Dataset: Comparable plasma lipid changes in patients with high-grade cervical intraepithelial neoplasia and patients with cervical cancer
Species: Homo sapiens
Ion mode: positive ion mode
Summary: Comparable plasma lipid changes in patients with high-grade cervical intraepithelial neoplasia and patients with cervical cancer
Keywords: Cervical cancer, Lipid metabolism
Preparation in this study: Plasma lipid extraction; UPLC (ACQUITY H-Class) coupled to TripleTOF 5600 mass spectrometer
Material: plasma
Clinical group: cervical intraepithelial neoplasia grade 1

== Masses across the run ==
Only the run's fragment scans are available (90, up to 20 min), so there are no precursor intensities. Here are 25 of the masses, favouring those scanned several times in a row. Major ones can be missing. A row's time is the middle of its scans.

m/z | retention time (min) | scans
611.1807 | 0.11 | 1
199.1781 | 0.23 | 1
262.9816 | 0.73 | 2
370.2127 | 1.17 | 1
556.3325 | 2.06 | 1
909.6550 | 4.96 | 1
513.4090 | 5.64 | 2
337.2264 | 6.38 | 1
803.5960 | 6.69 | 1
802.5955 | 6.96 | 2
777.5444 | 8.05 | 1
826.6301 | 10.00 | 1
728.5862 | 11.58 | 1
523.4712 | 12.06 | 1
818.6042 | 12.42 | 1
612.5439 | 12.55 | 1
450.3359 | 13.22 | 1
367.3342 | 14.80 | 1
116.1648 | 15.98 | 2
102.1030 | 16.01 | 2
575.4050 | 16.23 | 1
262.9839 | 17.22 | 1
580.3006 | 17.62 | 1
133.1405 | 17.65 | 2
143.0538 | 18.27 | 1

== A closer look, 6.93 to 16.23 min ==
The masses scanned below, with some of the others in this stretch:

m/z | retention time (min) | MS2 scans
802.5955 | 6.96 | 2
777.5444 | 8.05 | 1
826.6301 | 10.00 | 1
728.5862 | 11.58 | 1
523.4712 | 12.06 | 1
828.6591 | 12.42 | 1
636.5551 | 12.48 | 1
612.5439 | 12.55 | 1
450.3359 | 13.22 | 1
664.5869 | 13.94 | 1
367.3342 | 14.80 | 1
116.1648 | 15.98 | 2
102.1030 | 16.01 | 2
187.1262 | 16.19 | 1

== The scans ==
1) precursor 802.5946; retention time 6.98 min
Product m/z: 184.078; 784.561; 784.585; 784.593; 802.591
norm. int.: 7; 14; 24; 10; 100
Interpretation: Tentative composition C44H85NO9P+. The call may need more than this one scan.

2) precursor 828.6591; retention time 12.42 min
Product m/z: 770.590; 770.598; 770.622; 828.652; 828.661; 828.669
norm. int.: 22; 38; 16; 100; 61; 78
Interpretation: Tentative composition C47H92N2O7P+. What was isolated is the M+1 isotope of that ion.

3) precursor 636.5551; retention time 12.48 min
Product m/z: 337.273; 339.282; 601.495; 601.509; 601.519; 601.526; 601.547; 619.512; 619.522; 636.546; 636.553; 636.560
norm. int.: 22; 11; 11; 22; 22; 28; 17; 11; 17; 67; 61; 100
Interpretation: Tentative composition C39H74NO5+.

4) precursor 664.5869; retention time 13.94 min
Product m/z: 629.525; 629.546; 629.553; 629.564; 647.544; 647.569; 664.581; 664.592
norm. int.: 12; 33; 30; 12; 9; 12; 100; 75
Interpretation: Tentative composition C41H78NO5+.

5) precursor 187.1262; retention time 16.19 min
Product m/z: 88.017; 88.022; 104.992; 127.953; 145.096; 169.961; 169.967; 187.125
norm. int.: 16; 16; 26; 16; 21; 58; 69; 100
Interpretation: Tentative composition C9H19N2S+. The call may need more than this one scan.

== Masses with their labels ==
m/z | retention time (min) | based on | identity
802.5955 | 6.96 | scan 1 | tentatively C44H85NO9P+
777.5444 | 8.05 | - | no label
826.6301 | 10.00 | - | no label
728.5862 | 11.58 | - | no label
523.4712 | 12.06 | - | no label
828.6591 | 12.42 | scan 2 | perhaps an isotope peak of C47H92N2O7P+
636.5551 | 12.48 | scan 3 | tentatively C39H74NO5+
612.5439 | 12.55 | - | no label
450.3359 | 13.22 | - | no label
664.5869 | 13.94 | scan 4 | tentatively C41H78NO5+
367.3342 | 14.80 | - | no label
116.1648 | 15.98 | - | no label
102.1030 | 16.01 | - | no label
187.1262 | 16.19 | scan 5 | tentatively C9H19N2S+